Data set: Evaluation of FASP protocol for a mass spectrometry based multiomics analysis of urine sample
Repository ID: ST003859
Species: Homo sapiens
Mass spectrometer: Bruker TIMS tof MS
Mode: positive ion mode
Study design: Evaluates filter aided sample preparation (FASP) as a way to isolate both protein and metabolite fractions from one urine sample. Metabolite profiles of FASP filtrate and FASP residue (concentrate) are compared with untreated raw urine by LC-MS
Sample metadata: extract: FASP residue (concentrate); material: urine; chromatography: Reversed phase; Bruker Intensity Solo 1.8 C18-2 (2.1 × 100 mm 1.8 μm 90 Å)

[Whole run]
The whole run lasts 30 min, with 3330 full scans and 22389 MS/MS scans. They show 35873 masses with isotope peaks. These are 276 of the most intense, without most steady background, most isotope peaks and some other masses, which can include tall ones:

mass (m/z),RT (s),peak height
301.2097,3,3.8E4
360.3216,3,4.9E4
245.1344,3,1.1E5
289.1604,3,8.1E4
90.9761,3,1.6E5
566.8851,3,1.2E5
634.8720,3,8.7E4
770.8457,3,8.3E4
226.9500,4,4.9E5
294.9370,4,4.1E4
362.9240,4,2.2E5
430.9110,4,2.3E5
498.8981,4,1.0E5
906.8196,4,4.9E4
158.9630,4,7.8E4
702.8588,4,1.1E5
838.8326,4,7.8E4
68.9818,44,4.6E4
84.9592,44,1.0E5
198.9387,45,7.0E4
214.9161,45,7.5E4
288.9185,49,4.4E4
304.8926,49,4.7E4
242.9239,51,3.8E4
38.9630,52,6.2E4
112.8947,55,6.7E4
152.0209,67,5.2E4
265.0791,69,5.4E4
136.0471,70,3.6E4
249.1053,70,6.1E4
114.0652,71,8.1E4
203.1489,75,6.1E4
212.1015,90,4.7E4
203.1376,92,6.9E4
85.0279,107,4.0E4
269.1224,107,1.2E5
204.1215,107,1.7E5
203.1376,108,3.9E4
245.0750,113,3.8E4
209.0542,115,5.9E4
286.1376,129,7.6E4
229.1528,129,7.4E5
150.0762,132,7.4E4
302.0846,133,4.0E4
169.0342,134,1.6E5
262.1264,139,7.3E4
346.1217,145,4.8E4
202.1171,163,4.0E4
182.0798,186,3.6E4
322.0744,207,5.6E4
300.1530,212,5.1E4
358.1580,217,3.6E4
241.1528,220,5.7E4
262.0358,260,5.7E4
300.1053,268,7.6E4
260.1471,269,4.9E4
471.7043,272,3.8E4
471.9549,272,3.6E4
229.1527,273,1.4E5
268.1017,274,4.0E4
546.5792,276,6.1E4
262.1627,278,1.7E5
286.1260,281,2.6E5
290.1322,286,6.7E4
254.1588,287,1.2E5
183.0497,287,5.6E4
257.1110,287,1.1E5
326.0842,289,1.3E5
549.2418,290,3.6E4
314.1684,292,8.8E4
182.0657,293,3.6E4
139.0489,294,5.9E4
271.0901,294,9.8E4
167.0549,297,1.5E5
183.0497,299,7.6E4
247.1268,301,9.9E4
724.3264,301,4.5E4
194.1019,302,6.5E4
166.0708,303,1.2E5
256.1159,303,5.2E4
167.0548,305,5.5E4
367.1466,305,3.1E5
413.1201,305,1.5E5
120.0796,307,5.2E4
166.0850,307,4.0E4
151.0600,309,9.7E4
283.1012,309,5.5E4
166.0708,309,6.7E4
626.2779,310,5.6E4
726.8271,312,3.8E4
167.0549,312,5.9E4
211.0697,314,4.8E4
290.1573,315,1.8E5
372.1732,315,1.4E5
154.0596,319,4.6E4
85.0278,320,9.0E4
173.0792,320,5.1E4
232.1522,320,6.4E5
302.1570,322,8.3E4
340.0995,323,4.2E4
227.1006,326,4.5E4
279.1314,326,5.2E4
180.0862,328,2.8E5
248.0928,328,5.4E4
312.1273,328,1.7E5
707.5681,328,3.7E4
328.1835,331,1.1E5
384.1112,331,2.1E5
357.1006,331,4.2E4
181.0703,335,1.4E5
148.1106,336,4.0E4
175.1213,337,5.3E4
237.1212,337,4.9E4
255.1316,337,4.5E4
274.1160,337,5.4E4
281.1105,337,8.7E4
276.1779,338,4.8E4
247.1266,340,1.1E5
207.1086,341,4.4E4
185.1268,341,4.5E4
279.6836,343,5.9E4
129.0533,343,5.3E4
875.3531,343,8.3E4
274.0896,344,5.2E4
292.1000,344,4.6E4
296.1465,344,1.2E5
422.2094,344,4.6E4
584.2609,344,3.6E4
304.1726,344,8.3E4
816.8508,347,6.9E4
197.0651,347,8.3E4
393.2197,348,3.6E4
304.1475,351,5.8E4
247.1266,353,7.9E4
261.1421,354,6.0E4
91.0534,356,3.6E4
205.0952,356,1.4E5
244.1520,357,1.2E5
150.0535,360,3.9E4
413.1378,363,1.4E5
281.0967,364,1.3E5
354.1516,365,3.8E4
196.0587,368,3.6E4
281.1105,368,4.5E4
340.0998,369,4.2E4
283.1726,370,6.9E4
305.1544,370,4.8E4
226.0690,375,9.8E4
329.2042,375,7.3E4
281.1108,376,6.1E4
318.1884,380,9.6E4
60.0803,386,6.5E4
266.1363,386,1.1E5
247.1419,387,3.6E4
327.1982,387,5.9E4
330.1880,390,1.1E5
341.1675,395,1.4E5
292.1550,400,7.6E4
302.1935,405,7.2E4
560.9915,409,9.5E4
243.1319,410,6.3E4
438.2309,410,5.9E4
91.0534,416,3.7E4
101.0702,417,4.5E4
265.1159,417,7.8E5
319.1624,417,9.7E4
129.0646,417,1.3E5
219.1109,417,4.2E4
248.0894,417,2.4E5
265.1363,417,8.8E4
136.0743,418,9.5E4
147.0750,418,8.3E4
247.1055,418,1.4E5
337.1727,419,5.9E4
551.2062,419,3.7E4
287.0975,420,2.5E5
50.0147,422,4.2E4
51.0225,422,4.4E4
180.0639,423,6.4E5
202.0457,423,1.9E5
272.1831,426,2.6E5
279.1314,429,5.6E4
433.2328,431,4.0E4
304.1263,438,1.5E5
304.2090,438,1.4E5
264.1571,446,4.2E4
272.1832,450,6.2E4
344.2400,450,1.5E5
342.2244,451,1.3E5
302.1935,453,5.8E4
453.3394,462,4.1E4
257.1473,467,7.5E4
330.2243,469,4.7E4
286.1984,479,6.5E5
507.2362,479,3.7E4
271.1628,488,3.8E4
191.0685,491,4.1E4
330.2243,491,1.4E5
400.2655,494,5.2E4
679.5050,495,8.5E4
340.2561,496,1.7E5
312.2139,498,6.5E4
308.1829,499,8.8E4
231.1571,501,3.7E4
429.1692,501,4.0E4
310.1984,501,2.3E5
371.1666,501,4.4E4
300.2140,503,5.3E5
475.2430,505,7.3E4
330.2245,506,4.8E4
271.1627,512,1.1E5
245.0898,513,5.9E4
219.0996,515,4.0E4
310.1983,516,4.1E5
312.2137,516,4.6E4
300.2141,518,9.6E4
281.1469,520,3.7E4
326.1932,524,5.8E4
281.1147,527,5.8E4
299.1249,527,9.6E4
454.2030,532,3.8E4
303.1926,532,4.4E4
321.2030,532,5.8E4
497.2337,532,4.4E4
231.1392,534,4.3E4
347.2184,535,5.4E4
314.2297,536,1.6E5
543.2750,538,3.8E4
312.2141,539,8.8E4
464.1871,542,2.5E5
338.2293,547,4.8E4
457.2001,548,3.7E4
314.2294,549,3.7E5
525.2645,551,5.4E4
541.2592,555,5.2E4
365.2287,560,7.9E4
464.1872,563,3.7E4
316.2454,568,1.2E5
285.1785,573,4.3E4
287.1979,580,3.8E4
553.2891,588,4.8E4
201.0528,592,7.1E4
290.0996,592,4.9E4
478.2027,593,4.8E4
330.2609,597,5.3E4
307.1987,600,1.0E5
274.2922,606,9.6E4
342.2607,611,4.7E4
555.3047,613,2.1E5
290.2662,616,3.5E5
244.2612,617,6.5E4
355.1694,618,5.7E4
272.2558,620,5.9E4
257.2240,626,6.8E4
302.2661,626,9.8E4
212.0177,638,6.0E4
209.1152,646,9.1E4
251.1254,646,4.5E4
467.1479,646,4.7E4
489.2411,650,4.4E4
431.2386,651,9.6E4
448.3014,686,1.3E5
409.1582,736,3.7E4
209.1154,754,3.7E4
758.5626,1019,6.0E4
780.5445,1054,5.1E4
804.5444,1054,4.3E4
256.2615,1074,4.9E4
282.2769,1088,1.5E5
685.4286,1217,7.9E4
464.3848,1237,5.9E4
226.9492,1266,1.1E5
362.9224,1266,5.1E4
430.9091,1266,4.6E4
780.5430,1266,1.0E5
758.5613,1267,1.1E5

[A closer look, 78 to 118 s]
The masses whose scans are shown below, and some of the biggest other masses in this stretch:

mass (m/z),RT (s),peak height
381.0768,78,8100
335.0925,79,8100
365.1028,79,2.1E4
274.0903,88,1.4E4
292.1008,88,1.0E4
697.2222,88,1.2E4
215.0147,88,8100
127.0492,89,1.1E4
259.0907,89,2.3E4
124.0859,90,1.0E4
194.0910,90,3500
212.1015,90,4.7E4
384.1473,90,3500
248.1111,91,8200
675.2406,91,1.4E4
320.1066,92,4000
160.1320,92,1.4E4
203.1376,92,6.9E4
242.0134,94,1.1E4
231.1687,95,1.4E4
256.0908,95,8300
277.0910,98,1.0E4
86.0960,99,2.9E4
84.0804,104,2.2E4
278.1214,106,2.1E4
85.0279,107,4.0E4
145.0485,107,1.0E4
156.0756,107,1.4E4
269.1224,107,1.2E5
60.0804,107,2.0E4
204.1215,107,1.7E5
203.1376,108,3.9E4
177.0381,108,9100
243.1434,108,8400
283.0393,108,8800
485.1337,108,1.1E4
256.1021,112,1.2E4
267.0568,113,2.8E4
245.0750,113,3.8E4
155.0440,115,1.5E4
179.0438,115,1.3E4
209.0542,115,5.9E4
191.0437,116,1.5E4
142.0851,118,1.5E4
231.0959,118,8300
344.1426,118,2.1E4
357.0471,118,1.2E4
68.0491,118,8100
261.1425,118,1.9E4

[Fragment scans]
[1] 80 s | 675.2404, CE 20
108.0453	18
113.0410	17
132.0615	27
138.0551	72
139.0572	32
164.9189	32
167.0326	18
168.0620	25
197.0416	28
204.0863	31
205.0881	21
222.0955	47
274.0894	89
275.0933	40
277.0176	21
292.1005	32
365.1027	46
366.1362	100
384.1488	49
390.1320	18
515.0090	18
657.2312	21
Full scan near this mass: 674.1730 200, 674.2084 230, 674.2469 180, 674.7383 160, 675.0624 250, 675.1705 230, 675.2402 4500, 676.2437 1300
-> Neutral losses: H2O to 657.2312. Assigned product ions: 657.2312 C25H41N2O18+, 366.1362 C14H24NO10+, 292.1005 C11H18NO8+, 277.0176 C9H9O10+, 274.0894 C11H16NO7+, 222.0955 C8H16NO6+. Likely 6'-SLN, CC(=O)NC1C(O)OC(CO)C(OC2OC(COC3(C(=O)O)CC(O)C(NC(C)=O)C(C(O)C(O)CO)O3)C(O)C(O)C2O)C1O or a close isomer (C25H42N2O19, [M+H]+). (p = 0.90). Class: Organooxygen compounds.
Possible structures for C25H42N2O19 [M+H]+ (probability): 6'-SLN, CC(=O)NC1C(O)OC(CO)C(OC2OC(COC3(C(=O)O)CC(O)C(NC(C)=O)C(C(O)C(O)CO)O3)C(O)C(O)C2O)C1O: 0.24; Adgggg, CC(=O)NC1C(O)CC(OC2C(O)C(CO)OC(OC3C(O)C(CO)OC(O)C3NC(C)=O)C2O)(C(=O)O)OC1C(O)C(O)CO: 0.06; CC(=O)NC(C=O)C(O)C(OC1OC(COC2(C(=O)O)CC(O)C(NC(C)=O)C(C(O)C(O)CO)O2)C(O)C(O)C1O)C(O)CO: 0.03; CC(=O)NC1C(O)OC(COC2(C(=O)O)CC(O)C(NC(C)=O)C(C(O)C(O)CO)O2)C(OC2OC(CO)C(O)C(O)C2O)C1O: 0.03; not listed: 0.64

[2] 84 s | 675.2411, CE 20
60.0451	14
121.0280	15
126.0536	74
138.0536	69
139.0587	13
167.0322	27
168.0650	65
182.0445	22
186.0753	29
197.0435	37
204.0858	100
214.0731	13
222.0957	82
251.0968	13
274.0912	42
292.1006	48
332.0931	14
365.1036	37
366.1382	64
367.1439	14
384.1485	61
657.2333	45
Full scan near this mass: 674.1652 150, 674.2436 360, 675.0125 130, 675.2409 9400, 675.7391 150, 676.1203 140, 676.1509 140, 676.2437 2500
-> Assigned product ions: 222.0957 C8H16NO6+, 204.0858 C8H14NO5+, 138.0536 C7H8NO2+, 126.0536 C6H8NO2+. 3'-SLN, CC(=O)NC1C(O)OC(CO)C(OC2OC(CO)C(O)C(OC3(C(=O)O)CC(O)C(NC(C)=O)C(C(O)C(O)CO)O3)C2O)C1O or a close isomer (C25H42N2O19, [M+H]+). (p = 0.94)

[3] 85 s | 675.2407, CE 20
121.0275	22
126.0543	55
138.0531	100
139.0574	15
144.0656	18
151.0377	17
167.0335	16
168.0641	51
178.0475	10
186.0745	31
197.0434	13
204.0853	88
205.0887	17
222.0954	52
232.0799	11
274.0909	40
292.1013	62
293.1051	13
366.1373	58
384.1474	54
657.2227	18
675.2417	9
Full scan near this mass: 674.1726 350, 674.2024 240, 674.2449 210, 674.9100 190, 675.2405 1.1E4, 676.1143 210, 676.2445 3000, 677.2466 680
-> 3'-SLN, CC(=O)NC1C(O)OC(CO)C(OC2OC(CO)C(O)C(OC3(C(=O)O)CC(O)C(NC(C)=O)C(C(O)C(O)CO)O3)C2O)C1O or a close isomer (C25H42N2O19, [M+H]+). (p = 0.96)

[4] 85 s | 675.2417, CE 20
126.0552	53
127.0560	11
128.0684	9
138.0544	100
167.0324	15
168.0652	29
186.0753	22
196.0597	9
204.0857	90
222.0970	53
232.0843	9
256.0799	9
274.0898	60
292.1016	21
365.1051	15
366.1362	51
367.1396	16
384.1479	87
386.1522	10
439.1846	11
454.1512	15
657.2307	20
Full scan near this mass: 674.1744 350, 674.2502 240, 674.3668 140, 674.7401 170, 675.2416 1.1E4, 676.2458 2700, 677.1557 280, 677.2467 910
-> Fragments: 384.1479 C14H26NO11+, 366.1362 C14H24NO10+, 274.0898 C11H16NO7+, 204.0857 C8H14NO5+, 168.0652 C8H10NO3+, 138.0544 C7H8NO2+. 3'-SLN, CC(=O)NC1C(O)OC(CO)C(OC2OC(CO)C(O)C(OC3(C(=O)O)CC(O)C(NC(C)=O)C(C(O)C(O)CO)O3)C2O)C1O or a close isomer (C25H42N2O19, [M+H]+). (p = 0.94)

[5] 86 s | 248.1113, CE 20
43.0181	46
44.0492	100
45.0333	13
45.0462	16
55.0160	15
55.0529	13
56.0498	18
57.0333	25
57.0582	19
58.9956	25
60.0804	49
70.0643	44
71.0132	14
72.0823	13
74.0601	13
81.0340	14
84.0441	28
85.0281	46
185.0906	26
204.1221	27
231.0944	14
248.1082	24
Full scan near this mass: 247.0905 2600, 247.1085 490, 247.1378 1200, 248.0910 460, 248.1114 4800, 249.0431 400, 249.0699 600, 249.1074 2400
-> Peaks explained: 85.0281 C4H5O2+, 84.0441 C4H6NO+, 70.0643 C4H8N+, 60.0804 C3H10N+, 44.0492 C2H6N+, 43.0181 C2H3O+. acylcarnitine; CAR 3:1;O2; C10H17NO6; [M+H]+. Only the carbons, unsaturation and extra oxygens of the chain are known.

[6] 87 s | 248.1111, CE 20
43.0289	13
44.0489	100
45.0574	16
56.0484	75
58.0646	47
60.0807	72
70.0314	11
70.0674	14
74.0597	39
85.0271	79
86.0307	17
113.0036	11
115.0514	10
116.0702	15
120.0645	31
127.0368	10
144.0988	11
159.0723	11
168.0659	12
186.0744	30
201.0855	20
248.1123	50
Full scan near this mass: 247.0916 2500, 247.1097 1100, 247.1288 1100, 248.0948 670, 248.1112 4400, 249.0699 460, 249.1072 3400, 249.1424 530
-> Assigned ions: 85.0271 C4H5O2+, 44.0489 C2H6N+. Fragments are those of a acylcarnitine. Mass fits CAR 3:1;O2, C10H17NO6, as [M+H]+.

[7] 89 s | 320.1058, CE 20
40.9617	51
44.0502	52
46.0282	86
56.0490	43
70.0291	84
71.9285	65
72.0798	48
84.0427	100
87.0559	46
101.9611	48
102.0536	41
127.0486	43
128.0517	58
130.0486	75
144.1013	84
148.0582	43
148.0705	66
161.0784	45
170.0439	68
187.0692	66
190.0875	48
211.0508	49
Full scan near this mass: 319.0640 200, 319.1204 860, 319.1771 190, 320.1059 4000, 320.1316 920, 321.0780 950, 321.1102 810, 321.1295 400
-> Assigned ions: 144.1013 C7H14NO2+, 70.0291 C3H4NO+, 46.0282 CH4NO+. Tentative composition C11H18N3O8+. (p = 0.54).
Possible structures for C11H17N3O8 [M+H]+ (probability): Asp-Gly-Glu, NC(CC(=O)O)C(=O)NCC(=O)NC(CCC(=O)O)C(=O)O: 0.18; Asp-Glu-Gly, NC(CC(=O)O)C(=O)NC(CCC(=O)O)C(=O)NCC(=O)O: 0.05; not listed: 0.77

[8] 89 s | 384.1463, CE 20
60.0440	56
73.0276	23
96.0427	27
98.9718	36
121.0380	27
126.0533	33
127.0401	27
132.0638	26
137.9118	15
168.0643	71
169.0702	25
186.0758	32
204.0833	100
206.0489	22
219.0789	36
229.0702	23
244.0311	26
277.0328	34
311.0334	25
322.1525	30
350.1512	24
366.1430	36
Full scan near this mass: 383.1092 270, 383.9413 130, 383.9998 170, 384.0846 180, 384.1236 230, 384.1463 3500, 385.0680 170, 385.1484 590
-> Elutes with scan 1, whose fragments include this mass, so it may be a piece broken off in the ion source. Without that clue: Neutral losses: C12H20O10 to 60.0440. Fragment formulas: 168.0643 C8H10NO3+, 132.0638 C5H10NO3+, 126.0533 C6H8NO2+, 96.0427 C5H6NO+, 73.0276 C3H5O2+, 60.0440 C2H6NO+. Tentative composition C14H26NO11+.

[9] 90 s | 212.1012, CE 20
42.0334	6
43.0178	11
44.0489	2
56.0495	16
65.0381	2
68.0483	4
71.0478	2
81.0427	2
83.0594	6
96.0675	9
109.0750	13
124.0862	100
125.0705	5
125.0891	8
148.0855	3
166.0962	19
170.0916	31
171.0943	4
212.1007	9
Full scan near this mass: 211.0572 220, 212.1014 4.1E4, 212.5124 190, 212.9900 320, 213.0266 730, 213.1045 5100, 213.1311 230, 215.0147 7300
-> Assigned ions: 170.0916 C7H12N3O2+, 124.0862 C6H10N3+. Level 3: related to the [M+H]+ ion of N-Acetylhistidine, CC(=O)NC(Cc1c[nH]cn1)C(=O)O, with +CH2 (+14.0157 Da). Formula C9H13N3O3, [M+H]+. Suggests one more CH2 (methylated form or homolog). Treat the relationship as a lead only.

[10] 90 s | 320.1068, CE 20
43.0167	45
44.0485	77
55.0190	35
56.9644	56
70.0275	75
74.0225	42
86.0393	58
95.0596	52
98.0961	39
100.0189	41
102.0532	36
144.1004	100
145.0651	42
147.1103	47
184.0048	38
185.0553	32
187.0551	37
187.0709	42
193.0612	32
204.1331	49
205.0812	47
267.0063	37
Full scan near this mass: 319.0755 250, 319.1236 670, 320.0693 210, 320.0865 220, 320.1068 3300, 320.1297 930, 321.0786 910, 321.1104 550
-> Low-mass fragments fit 98.0961 C6H12N+, 95.0596 C5H7N2+. No formula scored well. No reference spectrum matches.

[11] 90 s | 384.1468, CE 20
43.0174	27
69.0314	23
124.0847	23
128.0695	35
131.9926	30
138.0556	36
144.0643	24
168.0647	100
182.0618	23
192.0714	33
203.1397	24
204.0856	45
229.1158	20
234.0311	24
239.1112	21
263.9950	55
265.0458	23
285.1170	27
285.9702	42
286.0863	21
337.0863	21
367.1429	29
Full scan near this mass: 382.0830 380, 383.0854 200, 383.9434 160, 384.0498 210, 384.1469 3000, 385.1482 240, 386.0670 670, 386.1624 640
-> Elutes with scan 1, whose fragments include this mass, so it may be a piece formed before the scan. From this scan alone: Neutral losses: C6H12O6 to 204.0856. Peaks explained: 204.0856 C8H14NO5+, 168.0647 C8H10NO3+. Tentative composition C14H26NO11+.

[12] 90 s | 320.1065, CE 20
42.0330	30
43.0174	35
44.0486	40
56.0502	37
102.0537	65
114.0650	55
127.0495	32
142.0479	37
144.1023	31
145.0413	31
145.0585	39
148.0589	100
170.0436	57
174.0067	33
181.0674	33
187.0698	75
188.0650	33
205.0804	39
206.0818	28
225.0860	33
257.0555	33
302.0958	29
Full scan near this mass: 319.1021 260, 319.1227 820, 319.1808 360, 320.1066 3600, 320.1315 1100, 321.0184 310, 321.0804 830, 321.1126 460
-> Neutral losses: H2O to 302.0958, C5H8O4 to 188.0650. Low-mass fragments fit 170.0436 C7H8NO4+, 127.0495 C5H7N2O2+, 114.0650 C4H8N3O+, 102.0537 C4H8NO2+, 43.0174 C2H3O+. Formula candidates: C11H18N3O8+, score 0.43. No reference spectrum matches.

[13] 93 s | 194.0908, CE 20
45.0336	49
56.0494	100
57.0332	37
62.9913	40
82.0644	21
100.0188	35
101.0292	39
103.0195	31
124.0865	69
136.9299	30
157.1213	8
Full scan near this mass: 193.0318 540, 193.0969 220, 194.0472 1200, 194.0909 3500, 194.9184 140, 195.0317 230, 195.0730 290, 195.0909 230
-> Ion formula C9H12N3O2+; adduct and structure open. Another ion of the same compound would help confirm this. (p = 0.96)

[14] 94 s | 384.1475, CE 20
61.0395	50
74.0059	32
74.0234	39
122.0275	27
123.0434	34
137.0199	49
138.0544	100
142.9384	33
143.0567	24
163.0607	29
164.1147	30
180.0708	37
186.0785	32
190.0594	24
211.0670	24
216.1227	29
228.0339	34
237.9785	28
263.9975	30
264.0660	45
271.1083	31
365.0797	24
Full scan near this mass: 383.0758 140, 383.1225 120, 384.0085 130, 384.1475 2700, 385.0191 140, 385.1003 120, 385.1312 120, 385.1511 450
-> This mass peaks at the same time as that of scan 1, whose fragments include this mass, so it may be a piece broken off in the ion source. From this scan alone: Tentative composition C14H26NO11+. A better scan would help confirm this. Some main peaks are unassigned, so the spectrum may be mixed.

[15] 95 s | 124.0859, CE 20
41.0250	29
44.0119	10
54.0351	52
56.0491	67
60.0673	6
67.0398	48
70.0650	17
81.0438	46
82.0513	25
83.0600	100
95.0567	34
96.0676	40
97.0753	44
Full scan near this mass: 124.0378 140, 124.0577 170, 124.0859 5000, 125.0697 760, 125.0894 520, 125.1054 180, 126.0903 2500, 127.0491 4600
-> Appears at about the same time as scan 9, whose fragments include this mass, so it may be a piece broken off in the ion source. From this scan alone: Fragment formulas: 97.0753 C5H9N2+, 83.0600 C4H7N2+, 81.0438 C4H5N2+, 70.0650 C4H8N+, 56.0491 C3H6N+. Ion formula C6H10N3+; adduct and structure open. (p = 0.98)

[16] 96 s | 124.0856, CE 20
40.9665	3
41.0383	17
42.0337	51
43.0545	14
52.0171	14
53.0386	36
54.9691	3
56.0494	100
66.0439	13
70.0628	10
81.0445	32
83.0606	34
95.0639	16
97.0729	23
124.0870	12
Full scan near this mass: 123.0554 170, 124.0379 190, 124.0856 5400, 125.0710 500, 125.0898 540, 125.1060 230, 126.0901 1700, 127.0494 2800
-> Comes out with scan 9, which has this ion among its fragments, so it may be a piece formed before the scan. Without that clue: Peaks explained: 56.0494 C3H6N+, 42.0337 C2H4N+. Ion formula C6H10N3+; adduct and structure open. (p = 0.96)

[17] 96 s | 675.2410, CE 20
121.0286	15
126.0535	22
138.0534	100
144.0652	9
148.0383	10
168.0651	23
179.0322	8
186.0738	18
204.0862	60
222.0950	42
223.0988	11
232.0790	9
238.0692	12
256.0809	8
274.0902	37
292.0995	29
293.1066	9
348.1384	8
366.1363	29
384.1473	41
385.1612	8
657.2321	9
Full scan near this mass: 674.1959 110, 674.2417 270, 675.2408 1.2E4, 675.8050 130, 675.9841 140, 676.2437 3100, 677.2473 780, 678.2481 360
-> Fragments: 222.0950 C8H16NO6+, 138.0534 C7H8NO2+. 3'-SLN, CC(=O)NC1C(O)OC(CO)C(OC2OC(CO)C(O)C(OC3(C(=O)O)CC(O)C(NC(C)=O)C(C(O)C(O)CO)O3)C2O)C1O or a close isomer (C25H42N2O19, [M+H]+). (p = 0.95)

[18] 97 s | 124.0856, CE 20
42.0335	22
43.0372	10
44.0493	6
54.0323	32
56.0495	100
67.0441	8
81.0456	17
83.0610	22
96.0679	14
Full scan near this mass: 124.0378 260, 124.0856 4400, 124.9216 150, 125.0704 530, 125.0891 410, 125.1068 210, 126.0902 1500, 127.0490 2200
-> Elutes with scan 9, which has this ion among its fragments, so it may be a piece formed before the scan. Without that clue: Ion formula C6H10N3+; adduct and structure open. A better scan would help confirm this. (p = 0.96)

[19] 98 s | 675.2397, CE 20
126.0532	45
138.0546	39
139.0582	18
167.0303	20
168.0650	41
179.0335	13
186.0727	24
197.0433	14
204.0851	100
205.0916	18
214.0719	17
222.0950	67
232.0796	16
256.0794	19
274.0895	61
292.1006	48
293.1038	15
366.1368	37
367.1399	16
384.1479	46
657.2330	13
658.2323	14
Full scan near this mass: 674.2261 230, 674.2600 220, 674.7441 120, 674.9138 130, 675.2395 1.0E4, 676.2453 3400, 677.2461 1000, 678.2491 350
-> 3'-SLN, CC(=O)NC1C(O)OC(CO)C(OC2OC(CO)C(O)C(OC3(C(=O)O)CC(O)C(NC(C)=O)C(C(O)C(O)CO)O3)C2O)C1O or a close isomer (C25H42N2O19, [M+H]+). (p = 0.95)

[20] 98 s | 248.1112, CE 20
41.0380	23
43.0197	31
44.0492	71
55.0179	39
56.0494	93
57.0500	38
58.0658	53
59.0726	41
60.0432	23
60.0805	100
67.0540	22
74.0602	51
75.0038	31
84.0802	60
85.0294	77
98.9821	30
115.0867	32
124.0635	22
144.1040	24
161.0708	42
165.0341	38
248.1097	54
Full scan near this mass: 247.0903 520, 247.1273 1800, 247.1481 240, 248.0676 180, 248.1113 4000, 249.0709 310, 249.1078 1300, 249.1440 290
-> Tentative composition C10H18NO6+. A better scan would help confirm this.

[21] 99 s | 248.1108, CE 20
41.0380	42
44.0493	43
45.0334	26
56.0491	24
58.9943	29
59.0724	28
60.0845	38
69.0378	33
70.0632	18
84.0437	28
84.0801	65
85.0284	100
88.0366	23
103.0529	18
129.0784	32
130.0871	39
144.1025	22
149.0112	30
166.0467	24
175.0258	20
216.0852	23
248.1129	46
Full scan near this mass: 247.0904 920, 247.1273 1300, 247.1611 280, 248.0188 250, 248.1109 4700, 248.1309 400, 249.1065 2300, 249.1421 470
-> Neutral losses: CH4O to 216.0852, C8H13NO5 to 45.0334. Peaks explained: 85.0284 C4H5O2+, 84.0801 C5H10N+, 84.0437 C4H6NO+, 45.0334 C2H5O+, 44.0493 C2H6N+, 41.0380 C3H5+. Tentative composition C10H18NO6+. (p = 0.81).
Possible structures for C10H17NO6 [M+H]+ (probability): Malonylcarnitine, C[N+](C)(C)CC(CC(=O)[O-])OC(=O)CC(=O)O: 0.43; not listed: 0.57

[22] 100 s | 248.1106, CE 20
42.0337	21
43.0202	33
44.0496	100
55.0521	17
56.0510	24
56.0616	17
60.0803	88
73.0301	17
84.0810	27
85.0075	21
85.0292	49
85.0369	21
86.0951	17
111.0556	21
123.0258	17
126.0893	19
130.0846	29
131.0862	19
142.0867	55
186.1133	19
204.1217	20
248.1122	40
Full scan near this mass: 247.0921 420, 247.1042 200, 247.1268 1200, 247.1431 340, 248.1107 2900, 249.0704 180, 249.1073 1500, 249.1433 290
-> Peaks explained: 204.1217 C9H18NO4+, 130.0846 C6H12NO2+, 84.0810 C5H10N+, 60.0803 C3H10N+, 44.0496 C2H6N+, 42.0337 C2H4N+. acylcarnitine; CAR 3:1;O2; C10H17NO6; [M+H]+. Only the carbons, unsaturation and extra oxygens of the chain are known.

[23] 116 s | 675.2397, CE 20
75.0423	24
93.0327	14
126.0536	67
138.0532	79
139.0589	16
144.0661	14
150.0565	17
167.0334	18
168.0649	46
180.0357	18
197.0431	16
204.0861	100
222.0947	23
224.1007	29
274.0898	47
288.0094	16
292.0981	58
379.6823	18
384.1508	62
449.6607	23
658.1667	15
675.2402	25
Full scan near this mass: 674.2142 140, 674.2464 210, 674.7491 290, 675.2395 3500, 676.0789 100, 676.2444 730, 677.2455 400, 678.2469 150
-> 3'-SLN, CC(=O)NC1C(O)OC(CO)C(OC2OC(CO)C(O)C(OC3(C(=O)O)CC(O)C(NC(C)=O)C(C(O)C(O)CO)O3)C2O)C1O or a close isomer (C25H42N2O19, [M+H]+). (p = 0.95)

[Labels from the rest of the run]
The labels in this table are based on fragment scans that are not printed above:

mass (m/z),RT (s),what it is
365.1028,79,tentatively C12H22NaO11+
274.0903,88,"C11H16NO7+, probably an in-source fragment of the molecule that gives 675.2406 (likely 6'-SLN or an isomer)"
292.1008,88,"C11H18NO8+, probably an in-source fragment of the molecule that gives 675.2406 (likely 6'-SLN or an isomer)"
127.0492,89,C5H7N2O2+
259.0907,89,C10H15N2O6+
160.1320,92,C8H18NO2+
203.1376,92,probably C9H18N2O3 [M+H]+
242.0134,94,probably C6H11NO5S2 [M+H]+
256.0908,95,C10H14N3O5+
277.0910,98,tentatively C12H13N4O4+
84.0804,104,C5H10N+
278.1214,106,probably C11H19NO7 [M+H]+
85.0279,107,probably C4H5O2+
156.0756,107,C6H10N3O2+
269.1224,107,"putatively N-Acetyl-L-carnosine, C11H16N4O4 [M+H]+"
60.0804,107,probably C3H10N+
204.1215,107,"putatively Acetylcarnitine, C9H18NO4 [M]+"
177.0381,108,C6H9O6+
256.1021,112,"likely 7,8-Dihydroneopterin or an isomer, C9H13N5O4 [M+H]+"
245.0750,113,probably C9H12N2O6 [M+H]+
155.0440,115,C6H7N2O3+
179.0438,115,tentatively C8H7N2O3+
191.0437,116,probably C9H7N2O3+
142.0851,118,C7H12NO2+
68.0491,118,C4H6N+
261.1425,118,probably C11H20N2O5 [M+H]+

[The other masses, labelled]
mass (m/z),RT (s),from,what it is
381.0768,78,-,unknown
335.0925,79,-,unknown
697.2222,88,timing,probably [M+Na]+ of the molecule that gives 675.2406 (likely 6'-SLN or an isomer)
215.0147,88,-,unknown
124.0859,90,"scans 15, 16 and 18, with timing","C6H10N3+, probably an in-source fragment of the molecule that gives 212.1015 (C9H13N3O3)"
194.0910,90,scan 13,probably C9H12N3O2+
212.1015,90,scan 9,probably C9H13N3O3 [M+H]+
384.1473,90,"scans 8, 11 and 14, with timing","C14H26NO11+, probably an in-source fragment of the molecule that gives 675.2406 (likely 6'-SLN or an isomer)"
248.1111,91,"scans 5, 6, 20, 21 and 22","CAR 3:1;O2, C10H17NO6 [M+H]+"
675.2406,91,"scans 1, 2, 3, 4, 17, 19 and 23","likely 6'-SLN or an isomer, C25H42N2O19 [M+H]+"
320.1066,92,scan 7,tentatively C11H18N3O8+
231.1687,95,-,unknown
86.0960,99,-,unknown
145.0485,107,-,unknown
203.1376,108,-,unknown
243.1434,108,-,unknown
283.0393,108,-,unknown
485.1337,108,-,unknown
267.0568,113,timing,probably [M+Na]+ of the molecule that gives 245.0750 (C9H12N2O6)
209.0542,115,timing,probably [M+H-2H2O]+ of the molecule that gives 245.0750 (C9H12N2O6)
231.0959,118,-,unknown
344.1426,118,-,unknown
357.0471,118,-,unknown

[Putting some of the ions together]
- At 90 s, 2 masses probably come from one molecule, C9H13N3O3: 212.1015 [M+H]+ and 124.0859 fragment.
- At 91 s, 5 masses probably come from one molecule, likely 6'-SLN or an isomer (C25H42N2O19): 675.2406 [M+H]+, 697.2222 [M+Na]+, 274.0903 fragment, 292.1008 fragment and 384.1473 fragment.
- At 113 s, 3 masses probably come from one molecule, C9H12N2O6: 245.0750 [M+H]+, 267.0568 [M+Na]+ and 209.0542 [M+H-2H2O]+.